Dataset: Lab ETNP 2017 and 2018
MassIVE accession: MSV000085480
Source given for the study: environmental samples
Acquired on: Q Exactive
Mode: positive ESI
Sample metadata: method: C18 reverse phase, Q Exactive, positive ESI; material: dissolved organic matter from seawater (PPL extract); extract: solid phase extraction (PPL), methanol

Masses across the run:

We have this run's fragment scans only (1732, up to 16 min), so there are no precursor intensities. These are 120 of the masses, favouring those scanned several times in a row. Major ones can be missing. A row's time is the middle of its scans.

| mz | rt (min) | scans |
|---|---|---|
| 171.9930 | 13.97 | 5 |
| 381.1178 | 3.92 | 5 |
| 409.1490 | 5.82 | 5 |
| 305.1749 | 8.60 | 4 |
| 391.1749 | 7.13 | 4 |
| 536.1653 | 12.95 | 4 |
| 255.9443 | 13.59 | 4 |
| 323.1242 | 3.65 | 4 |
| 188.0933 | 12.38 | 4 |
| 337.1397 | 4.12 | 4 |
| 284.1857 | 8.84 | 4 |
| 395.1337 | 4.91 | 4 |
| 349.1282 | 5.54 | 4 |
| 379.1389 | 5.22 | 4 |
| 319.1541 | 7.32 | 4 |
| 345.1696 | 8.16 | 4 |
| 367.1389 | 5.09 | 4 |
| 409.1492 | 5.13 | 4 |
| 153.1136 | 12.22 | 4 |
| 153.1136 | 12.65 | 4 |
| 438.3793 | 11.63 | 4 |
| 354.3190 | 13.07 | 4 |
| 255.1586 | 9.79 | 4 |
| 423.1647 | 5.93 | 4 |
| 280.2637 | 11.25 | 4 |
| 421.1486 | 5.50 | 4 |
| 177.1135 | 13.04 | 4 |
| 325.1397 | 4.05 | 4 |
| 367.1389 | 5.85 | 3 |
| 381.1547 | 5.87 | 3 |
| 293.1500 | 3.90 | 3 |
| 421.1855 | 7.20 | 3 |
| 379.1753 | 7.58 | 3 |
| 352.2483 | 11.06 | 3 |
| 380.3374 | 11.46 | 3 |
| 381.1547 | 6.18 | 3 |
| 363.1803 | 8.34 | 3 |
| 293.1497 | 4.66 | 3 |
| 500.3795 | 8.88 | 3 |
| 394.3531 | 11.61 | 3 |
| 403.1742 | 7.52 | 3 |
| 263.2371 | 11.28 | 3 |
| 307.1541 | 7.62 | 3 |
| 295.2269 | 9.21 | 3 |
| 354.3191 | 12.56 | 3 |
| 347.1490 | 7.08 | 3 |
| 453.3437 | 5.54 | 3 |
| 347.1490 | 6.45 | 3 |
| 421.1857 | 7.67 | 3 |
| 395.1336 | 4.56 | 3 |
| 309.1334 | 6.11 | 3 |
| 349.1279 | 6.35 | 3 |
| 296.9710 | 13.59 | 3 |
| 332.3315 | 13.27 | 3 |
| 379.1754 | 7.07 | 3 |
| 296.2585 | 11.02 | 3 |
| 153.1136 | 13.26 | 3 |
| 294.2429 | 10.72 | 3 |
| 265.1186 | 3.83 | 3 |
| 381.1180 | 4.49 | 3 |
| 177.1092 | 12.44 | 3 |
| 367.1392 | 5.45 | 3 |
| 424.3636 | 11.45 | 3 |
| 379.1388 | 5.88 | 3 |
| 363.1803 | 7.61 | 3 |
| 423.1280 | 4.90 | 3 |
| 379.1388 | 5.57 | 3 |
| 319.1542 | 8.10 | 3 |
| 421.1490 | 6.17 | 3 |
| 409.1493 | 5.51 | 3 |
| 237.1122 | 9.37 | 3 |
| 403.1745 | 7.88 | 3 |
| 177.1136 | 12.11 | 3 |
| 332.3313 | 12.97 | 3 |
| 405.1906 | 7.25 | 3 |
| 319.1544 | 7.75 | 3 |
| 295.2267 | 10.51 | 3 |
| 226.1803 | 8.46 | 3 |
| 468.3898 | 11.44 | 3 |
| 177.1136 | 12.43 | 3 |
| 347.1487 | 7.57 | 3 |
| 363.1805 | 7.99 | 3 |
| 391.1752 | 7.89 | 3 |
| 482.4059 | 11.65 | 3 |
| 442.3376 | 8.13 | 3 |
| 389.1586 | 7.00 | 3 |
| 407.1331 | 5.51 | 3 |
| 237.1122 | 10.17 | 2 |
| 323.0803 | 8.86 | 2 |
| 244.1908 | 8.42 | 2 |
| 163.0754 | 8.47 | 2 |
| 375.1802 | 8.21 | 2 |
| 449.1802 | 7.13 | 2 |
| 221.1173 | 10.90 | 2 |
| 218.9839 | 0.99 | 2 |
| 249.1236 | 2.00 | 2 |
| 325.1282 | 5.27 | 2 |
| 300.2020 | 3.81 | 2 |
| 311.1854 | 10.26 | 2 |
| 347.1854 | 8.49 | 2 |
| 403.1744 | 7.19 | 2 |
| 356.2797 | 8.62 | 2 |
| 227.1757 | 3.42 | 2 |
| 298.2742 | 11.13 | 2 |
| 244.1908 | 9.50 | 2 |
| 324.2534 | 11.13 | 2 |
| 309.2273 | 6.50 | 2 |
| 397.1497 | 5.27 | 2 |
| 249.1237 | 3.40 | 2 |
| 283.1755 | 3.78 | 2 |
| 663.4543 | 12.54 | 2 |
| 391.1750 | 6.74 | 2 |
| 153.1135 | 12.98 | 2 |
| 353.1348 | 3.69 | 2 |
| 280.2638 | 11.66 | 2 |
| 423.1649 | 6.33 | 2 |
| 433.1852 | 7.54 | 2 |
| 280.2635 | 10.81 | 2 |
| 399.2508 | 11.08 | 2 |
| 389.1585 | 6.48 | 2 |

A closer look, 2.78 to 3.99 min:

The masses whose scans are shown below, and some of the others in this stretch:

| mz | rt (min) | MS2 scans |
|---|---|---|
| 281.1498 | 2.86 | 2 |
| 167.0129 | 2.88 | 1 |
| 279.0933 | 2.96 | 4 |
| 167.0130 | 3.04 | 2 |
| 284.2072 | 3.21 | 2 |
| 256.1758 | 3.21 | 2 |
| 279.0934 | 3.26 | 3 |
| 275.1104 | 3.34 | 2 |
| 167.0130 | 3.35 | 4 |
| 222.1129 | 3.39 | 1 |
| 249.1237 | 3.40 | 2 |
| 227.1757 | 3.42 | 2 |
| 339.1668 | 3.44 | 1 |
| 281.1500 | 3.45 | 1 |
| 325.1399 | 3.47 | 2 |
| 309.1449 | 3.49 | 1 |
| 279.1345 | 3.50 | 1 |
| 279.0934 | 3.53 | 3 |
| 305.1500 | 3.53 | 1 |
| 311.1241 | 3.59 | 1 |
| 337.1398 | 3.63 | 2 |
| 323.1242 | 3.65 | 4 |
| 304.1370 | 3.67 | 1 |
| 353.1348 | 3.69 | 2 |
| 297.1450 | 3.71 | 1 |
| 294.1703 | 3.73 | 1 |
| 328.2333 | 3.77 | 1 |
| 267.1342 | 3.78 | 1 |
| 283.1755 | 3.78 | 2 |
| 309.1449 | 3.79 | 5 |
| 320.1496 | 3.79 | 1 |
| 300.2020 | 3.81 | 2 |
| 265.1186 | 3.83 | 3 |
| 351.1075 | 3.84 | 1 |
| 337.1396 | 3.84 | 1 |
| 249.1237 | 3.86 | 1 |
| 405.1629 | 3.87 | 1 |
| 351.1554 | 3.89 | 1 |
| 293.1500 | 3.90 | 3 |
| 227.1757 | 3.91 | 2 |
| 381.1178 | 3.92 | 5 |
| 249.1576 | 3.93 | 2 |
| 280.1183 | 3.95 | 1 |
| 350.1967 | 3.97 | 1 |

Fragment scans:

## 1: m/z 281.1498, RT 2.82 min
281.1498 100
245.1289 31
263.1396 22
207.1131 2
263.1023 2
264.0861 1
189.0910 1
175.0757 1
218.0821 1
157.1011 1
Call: Ion formula C14H21N2O4+; adduct and structure open. Estimated probability 0.99.
Fragment ions: 207.1131 = C11H15N2O2+ (C3H6O2 lost) | 245.1289 = C14H17N2O2+ (2 H2O lost) | 263.1396 = C14H19N2O3+ (H2O lost) | 281.1498 = precursor
Ranked candidates for C14H20N2O4 [M+H]+: NCCCC(NC(Cc1ccccc1)C(=O)O)C(=O)O: 16% | 2,5-bis(propylamino)terephthalic acid, CCCNc1cc(C(=O)O)c(NCCC)cc1C(=O)O: 9% | none of these: 75%

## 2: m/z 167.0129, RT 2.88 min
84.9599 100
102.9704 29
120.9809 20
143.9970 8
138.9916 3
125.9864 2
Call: Likely inorganic or metal-containing ion. Estimated probability 0.80.

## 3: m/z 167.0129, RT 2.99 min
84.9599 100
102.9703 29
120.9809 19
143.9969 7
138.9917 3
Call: Likely inorganic or metal-containing ion. Estimated probability 0.80.

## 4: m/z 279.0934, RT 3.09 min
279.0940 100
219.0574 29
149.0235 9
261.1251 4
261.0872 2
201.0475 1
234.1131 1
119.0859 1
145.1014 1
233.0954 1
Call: Best ion formula, uncertain: C18H16OP+.

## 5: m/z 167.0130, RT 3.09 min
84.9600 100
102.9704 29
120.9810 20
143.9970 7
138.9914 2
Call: Likely inorganic or metal-containing ion. Estimated probability 0.80.

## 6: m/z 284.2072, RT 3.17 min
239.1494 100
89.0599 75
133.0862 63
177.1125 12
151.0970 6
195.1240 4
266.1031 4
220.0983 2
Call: [M+NH4]+ of C12H26O6; best candidate, uncertain: 3,6,9,12,15-Pentaoxaheptadecan-1-ol, CCOCCOCCOCCOCCOCCO. Estimated probability 0.54.
Fragment ions: 89.0599 = C4H9O2+ | 133.0862 = C6H13O3+ | 151.0970 = C6H15O4+ | 239.1494 = C10H23O6+ (C2H7N lost)
Ranked candidates for C12H26O6 [M+NH4]+: 3,6,9,12,15-Pentaoxaheptadecan-1-ol, CCOCCOCCOCCOCCOCCO: 54% | none of these: 46%

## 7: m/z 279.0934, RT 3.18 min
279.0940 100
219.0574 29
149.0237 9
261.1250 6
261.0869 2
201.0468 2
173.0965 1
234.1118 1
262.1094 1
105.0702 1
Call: Best ion formula, uncertain: C18H16OP+.

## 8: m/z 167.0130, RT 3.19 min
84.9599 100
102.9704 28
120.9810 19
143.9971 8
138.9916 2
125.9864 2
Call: Likely inorganic or metal-containing ion. Estimated probability 0.80.

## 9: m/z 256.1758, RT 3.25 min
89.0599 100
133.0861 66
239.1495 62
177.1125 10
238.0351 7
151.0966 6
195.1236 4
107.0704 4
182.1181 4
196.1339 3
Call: Best structure, with high confidence: pentaethylene glycol, OCCOCCOCCOCCOCCO (C10H22O6, [M+NH4]+). Estimated probability 0.91.
Fragment ions: 89.0599 = C4H9O2+ (piece *CCOCCO) | 133.0861 = C6H13O3+ (piece *CCOCCOCCO) | 151.0966 = C6H15O4+ (piece *OCCOCCOCCO) | 177.1125 = C8H17O4+ (piece *CCOCCOCCOCCO) | 195.1236 = C8H19O5+ (piece *OCCOCCOCCOCCO) | 239.1495 = C10H23O6+ (NH3 lost)
Ranked candidates for C10H22O6 [M+NH4]+: pentaethylene glycol, OCCOCCOCCOCCOCCO: 91% | none of these: 9%

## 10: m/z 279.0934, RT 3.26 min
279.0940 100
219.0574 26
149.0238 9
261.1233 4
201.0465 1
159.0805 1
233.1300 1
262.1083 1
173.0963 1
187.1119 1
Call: Best ion formula, uncertain: C18H16OP+.

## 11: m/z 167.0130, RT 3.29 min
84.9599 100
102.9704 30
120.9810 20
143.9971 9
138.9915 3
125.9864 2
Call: Likely inorganic or metal-containing ion. Estimated probability 0.80.

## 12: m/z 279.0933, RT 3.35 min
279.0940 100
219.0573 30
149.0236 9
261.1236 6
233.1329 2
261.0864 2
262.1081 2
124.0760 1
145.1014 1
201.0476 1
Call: Best ion formula, uncertain: C18H16OP+.

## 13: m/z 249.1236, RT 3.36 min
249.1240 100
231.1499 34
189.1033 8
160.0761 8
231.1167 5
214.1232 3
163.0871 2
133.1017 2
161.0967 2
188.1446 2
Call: Ion formula C13H17N2O3+; adduct and structure open. This scan alone may not settle the call.

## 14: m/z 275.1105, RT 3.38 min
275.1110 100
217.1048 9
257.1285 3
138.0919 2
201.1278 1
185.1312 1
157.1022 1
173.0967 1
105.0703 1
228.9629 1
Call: By mass alone: 138.0919 C8H12NO+, 105.0703 C8H9+.

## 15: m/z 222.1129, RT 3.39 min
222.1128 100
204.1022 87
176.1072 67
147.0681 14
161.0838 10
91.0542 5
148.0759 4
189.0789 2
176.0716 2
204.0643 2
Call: Likely formula C12H15NO3 ([M+H]+, ion C12H16NO3+). Estimated probability 0.92.
Fragment ions: 91.0542 = C7H7+ | 147.0681 = C9H9NO+• | 148.0759 = C9H10NO+ (C3H6O2 lost) | 161.0838 = C10H11NO+• | 176.1072 = C11H14NO+ (CH2O2 lost) | 204.1022 = C12H14NO2+ (H2O lost) | 222.1128 = precursor

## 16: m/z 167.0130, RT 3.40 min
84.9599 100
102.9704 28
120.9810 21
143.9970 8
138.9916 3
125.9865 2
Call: Likely inorganic or metal-containing ion. Estimated probability 0.80.

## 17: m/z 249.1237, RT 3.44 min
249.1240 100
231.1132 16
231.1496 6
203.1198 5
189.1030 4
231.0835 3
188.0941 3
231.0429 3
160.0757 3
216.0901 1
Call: Ion formula C13H17N2O3+; adduct and structure open. Estimated probability 1.00.
Fragment ions: 160.0757 = C10H10NO+ (C3H7NO2 lost) | 188.0941 = C11H12N2O+• | 189.1030 = C11H13N2O+ (C2H4O2 lost) | 231.1132 = C13H15N2O2+ (H2O lost) | 249.1240 = precursor

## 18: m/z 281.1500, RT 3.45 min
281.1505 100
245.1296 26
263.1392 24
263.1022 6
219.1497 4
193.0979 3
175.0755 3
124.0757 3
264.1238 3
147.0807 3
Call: Ion formula C14H21N2O4+; adduct and structure open. Estimated probability 1.00.
Fragment ions: 124.0757 = C7H10NO+ | 147.0807 = C10H11O+ | 175.0755 = C11H11O2+ | 193.0979 = C10H13N2O2+ (C4H8O2 lost) | 219.1497 = C13H19N2O+ (CH2O3 lost) | 245.1296 = C14H17N2O2+ (2 H2O lost) | 263.1392 = C14H19N2O3+ (H2O lost) | 264.1238 = C14H18NO4+ (NH3 lost) | 281.1505 = precursor

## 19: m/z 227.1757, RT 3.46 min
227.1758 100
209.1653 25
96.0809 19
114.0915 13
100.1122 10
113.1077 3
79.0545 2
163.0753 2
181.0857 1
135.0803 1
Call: Ion formula C12H23N2O2+; adduct and structure open. Estimated probability 0.99.
Fragment ions: 79.0545 = C6H7+ | 96.0809 = C6H10N+ | 100.1122 = C6H14N+ | 113.1077 = C6H13N2+ | 114.0915 = C6H12NO+ | 135.0803 = C9H11O+ | 209.1653 = C12H21N2O+ (H2O lost) | 227.1758 = precursor

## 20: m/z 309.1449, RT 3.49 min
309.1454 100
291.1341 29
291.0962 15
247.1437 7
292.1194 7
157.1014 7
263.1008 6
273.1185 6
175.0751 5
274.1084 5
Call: Likely formula C15H20N2O5 ([M+H]+, ion C15H21N2O5+). Estimated probability 0.72.
Fragment ions: 157.1014 = C12H13+ | 175.0751 = C11H11O2+ | 247.1437 = C14H19N2O2+ (CH2O3 lost) | 274.1084 = C15H16NO4+ (H2O + NH3 lost) | 291.1341 = C15H19N2O4+ (H2O lost) | 309.1454 = precursor

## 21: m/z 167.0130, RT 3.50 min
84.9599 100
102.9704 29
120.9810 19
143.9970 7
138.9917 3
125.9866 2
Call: Likely inorganic or metal-containing ion. Estimated probability 0.80.

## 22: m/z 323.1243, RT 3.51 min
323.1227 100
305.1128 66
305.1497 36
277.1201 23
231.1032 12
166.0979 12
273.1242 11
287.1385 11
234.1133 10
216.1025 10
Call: Likely formula C15H18N2O6 ([M+H]+, ion C15H19N2O6+). Estimated probability 0.75.
Fragment ions: 216.1025 = C13H14NO2+ | 234.1133 = C13H16NO3+ (C2H3NO3 lost) | 305.1128 = C15H17N2O5+ (H2O lost) | 323.1227 = precursor

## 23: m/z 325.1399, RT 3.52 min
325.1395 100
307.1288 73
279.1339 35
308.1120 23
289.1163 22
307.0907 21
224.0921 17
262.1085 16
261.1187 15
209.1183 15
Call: Ion formula C15H21N2O6+; adduct and structure open. Estimated probability 0.98.
Fragment ions: 209.1183 = C12H17O3+ | 224.0921 = C11H14NO4+ | 262.1085 = C14H16NO4+ (CH5NO2 lost) | 279.1339 = C14H19N2O4+ (CH2O2 lost) | 307.1288 = C15H19N2O5+ (H2O lost) | 325.1395 = precursor

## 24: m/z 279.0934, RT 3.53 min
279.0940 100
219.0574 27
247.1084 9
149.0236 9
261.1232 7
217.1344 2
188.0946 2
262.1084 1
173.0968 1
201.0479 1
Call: Best ion formula, uncertain: C18H16OP+.

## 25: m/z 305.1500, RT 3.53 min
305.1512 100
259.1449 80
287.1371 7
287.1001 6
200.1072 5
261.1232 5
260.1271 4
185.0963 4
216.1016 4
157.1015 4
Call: Ion formula C16H21N2O4+; adduct and structure open. Estimated probability 1.00.
Fragment ions: 157.1015 = C12H13+ | 185.0963 = C13H13O+ | 200.1072 = C13H14NO+ | 216.1016 = C13H14NO2+ (C3H7NO2 lost) | 259.1449 = C15H19N2O2+ (CH2O2 lost) | 261.1232 = C14H17N2O3+ (C2H4O lost) | 305.1512 = precursor

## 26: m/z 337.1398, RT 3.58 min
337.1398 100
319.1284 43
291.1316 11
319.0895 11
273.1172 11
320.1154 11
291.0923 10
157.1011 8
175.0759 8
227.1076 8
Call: Best ion formula, uncertain: C16H21N2O6+. Estimated probability 0.85.
Fragment ions: 157.1011 = C12H13+ | 175.0759 = C11H11O2+ | 227.1076 = C15H15O2+ | 319.1284 = C16H19N2O5+ (H2O lost) | 337.1398 = precursor

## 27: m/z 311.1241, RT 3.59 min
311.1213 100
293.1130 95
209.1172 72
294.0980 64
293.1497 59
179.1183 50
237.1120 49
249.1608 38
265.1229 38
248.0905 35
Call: Ion formula C14H19N2O6+; adduct and structure open. Estimated probability 0.99.
Fragment ions: 179.1183 = C10H15N2O+ | 209.1172 = C12H17O3+ | 237.1120 = C13H17O4+ (CH2N2O2 lost) | 293.1130 = C14H17N2O5+ (H2O lost) | 294.0980 = C14H16NO6+ (NH3 lost) | 311.1213 = precursor

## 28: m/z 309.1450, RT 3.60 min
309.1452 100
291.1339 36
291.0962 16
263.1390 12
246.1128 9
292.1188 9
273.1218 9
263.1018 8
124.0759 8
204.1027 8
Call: Best ion formula, uncertain: C15H21N2O5+. This scan alone may not settle the call. Estimated probability 0.85.
Fragment ions: 124.0759 = C7H10NO+ | 204.1027 = C12H14NO2+ | 246.1128 = C14H16NO3+ (CH5NO2 lost) | 263.1390 = C14H19N2O3+ (CH2O2 lost) | 291.1339 = C15H19N2O4+ (H2O lost) | 292.1188 = C15H18NO5+ (NH3 lost) | 309.1452 = precursor

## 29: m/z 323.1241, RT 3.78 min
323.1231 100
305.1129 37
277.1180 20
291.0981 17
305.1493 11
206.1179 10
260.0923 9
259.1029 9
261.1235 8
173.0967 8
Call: Ion formula C15H19N2O6+; adduct and structure open. Estimated probability 0.99.
Fragment ions: 173.0967 = C12H13O+ | 206.1179 = C12H16NO2+ | 260.0923 = C14H14NO4+ (CH5NO2 lost) | 261.1235 = C14H17N2O3+ (CH2O3 lost) | 277.1180 = C14H17N2O4+ (CH2O2 lost) | 291.0981 = C14H15N2O5+ (CH4O lost) | 305.1129 = C15H17N2O5+ (H2O lost) | 323.1231 = precursor

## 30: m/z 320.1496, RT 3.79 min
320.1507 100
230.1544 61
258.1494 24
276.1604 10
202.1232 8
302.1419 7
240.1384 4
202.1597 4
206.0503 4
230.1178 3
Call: Likely formula C17H21NO5 ([M+H]+, ion C17H22NO5+). Estimated probability 0.87.
Fragment ions: 202.1232 = C13H16NO+ | 202.1597 = C14H20N+ | 230.1178 = C14H16NO2+ (C3H6O3 lost) | 230.1544 = C15H20NO+ (C2H2O4 lost) | 240.1384 = C16H18NO+ (CH4O4 lost) | 258.1494 = C16H20NO2+ (CH2O3 lost) | 276.1604 = C16H22NO3+ (CO2 lost) | 320.1507 = precursor

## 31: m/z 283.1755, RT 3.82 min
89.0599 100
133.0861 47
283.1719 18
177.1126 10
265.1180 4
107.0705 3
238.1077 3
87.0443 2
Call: Level 3: C12H26O7 | [M+H]+ | Hexaethylene glycol or isomer | OCCOCCOCCOCCOCCOCCO.
Fragment ions: 87.0443 = C4H7O2+ | 89.0599 = C4H9O2+ | 133.0861 = C6H13O3+ | 177.1126 = C8H17O4+

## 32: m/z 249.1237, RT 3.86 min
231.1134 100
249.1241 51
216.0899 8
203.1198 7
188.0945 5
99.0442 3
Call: Likely formula C13H16N2O3 ([M+H]+, ion C13H17N2O3+). Estimated probability 0.74.
Fragment ions: 231.1134 = C13H15N2O2+ (H2O lost) | 249.1241 = precursor
Ranked candidates for C13H16N2O3 [M+H]+: CC1=C(N2CC2)C(=O)C(CCO)=C(N2CC2)C1=O: 7% | Cc1c(CO)c2c(n1C)C(=O)C=C(N(C)C)C2=O: 7% | none of these: 86%

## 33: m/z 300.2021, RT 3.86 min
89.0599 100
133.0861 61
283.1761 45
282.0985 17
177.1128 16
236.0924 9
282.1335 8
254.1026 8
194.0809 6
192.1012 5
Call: Appears at about the same time as scan 31, and together they fit one molecule, C12H26O7, as [M+H]+ there and [M+NH4]+ here. Best structure, with high confidence: Hexaethylene glycol, OCCOCCOCCOCCOCCOCCO (C12H26O7, [M+NH4]+). Estimated probability 0.91.
Fragment ions: 89.0599 = C4H9O2+ (piece *CCOCCO) | 133.0861 = C6H13O3+ (piece *CCOCCOCCO) | 283.1761 = C12H27O7+ (NH3 lost)
Ranked candidates for C12H26O7 [M+NH4]+: Hexaethylene glycol, OCCOCCOCCOCCOCCOCCO: 91% | none of these: 9%

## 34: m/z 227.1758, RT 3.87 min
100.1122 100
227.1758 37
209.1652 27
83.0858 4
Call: Ion formula C12H23N2O2+; adduct and structure open. Estimated probability 1.00.
Fragment ions: 83.0858 = C6H11+ | 100.1122 = C6H14N+ | 209.1652 = C12H21N2O+ (H2O lost) | 227.1758 = precursor

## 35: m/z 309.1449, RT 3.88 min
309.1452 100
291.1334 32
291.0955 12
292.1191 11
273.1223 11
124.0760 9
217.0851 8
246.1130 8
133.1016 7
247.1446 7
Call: Ion formula C15H21N2O5+; adduct and structure open. Estimated probability 0.99.
Fragment ions: 124.0760 = C7H10NO+ | 133.1016 = C10H13+ | 246.1130 = C14H16NO3+ (CH5NO2 lost) | 247.1446 = C14H19N2O2+ (CH2O3 lost) | 291.1334 = C15H19N2O4+ (H2O lost) | 292.1191 = C15H18NO5+ (NH3 lost) | 309.1452 = precursor

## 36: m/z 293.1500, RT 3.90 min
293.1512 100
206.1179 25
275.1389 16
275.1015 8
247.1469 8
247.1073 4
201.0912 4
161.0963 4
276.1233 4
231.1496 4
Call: Ion formula C15H21N2O4+; adduct and structure open. Estimated probability 0.99.
Fragment ions: 161.0963 = C11H13O+ | 201.0912 = C13H13O2+ (C2H8N2O2 lost) | 206.1179 = C12H16NO2+ (C3H5NO2 lost) | 231.1496 = C14H19N2O+ (CH2O3 lost) | 247.1073 = C13H15N2O3+ (C2H6O lost) | 275.1389 = C15H19N2O3+ (H2O lost) | 276.1233 = C15H18NO4+ (NH3 lost) | 293.1512 = precursor

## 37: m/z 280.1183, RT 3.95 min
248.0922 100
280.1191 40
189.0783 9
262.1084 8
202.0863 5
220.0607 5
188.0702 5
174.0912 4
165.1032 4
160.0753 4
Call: Ion formula C14H18NO5+; adduct and structure open. Estimated probability 1.00.
Fragment ions: 188.0702 = C11H10NO2+ (C3H8O3 lost) | 202.0863 = C12H12NO2+ (C2H6O3 lost) | 220.0607 = C11H10NO4+ (C3H8O lost) | 248.0922 = C13H14NO4+ (CH4O lost) | 262.1084 = C14H16NO4+ (H2O lost) | 280.1191 = precursor

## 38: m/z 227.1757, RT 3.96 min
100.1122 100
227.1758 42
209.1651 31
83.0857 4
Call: Ion formula C12H23N2O2+; adduct and structure open. Estimated probability 1.00.
Fragment ions: 100.1122 = C6H14N+ | 209.1651 = C12H21N2O+ (H2O lost) | 227.1758 = precursor

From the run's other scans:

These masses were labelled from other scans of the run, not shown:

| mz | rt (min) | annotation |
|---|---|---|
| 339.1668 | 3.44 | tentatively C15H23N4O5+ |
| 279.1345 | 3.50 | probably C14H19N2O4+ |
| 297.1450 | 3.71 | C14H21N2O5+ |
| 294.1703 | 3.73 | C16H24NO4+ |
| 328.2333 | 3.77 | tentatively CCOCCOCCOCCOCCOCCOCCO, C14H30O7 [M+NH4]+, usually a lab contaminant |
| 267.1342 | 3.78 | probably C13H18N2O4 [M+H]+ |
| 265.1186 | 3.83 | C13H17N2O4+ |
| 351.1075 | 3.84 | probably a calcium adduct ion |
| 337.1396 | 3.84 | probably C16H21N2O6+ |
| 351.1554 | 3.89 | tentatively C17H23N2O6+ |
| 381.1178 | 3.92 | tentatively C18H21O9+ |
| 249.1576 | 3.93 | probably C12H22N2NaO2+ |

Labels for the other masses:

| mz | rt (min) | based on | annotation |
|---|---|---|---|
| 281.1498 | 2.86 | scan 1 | C14H21N2O4+ |
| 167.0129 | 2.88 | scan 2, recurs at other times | probably an inorganic or metal-containing ion (perhaps background, or a peak's tail) |
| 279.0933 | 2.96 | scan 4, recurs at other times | tentatively C18H16OP+ (perhaps background, or a peak's tail) |
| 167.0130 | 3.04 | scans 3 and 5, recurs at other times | probably an inorganic or metal-containing ion (perhaps background, or a peak's tail) |
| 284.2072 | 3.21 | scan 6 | tentatively 3,6,9,12,15-Pentaoxaheptadecan-1-ol, C12H26O6 [M+NH4]+, usually a lab contaminant |
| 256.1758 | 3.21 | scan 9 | pentaethylene glycol, C10H22O6 [M+NH4]+, usually a lab contaminant |
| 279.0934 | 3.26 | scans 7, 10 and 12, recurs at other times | tentatively C18H16OP+ (perhaps background, or a peak's tail) |
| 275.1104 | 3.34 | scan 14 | unassigned |
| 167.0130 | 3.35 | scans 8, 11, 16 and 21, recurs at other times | probably an inorganic or metal-containing ion (perhaps background, or a peak's tail) |
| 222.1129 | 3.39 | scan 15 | probably C12H15NO3 [M+H]+ |
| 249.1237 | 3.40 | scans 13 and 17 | probably C13H17N2O3+ |
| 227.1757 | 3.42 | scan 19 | C12H23N2O2+ |
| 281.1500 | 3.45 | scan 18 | C14H21N2O4+ |
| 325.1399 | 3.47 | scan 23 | C15H21N2O6+ |
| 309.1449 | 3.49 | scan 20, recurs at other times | probably C15H20N2O5 [M+H]+ (perhaps background, or a peak's tail) |
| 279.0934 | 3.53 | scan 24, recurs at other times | tentatively C18H16OP+ (perhaps background, or a peak's tail) |
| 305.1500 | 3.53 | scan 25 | C16H21N2O4+ |
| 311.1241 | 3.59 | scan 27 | C14H19N2O6+ |
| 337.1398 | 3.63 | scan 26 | tentatively C16H21N2O6+ |
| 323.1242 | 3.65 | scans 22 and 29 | probably C15H18N2O6 [M+H]+ |
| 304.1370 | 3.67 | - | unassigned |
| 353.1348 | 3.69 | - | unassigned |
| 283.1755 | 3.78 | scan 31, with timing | probably [M+H]+ of the molecule that gives 300.2020 (Hexaethylene glycol), usually a lab contaminant |
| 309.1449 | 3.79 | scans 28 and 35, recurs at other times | tentatively C15H21N2O5+ (perhaps background, or a peak's tail) |
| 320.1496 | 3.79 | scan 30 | probably C17H21NO5 [M+H]+ |
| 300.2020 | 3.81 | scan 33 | Hexaethylene glycol, C12H26O7 [M+NH4]+, usually a lab contaminant |
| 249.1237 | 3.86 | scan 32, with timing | probably [M+H-H2O]+ of the molecule that gives 267.1342 (C13H18N2O4) |
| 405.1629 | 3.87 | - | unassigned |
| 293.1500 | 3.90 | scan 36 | C15H21N2O4+ |
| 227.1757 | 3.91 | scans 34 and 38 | C12H23N2O2+ |
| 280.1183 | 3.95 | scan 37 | C14H18NO5+ |
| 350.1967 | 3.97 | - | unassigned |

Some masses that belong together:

- At 3.78 min, 2 masses probably come from one molecule, C13H18N2O4: 267.1342 [M+H]+ and 249.1237 [M+H-H2O]+.
- At 3.81 min, 2 masses probably come from one molecule, Hexaethylene glycol (C12H26O7), usually a lab contaminant: 300.2020 [M+NH4]+ and 283.1755 [M+H]+.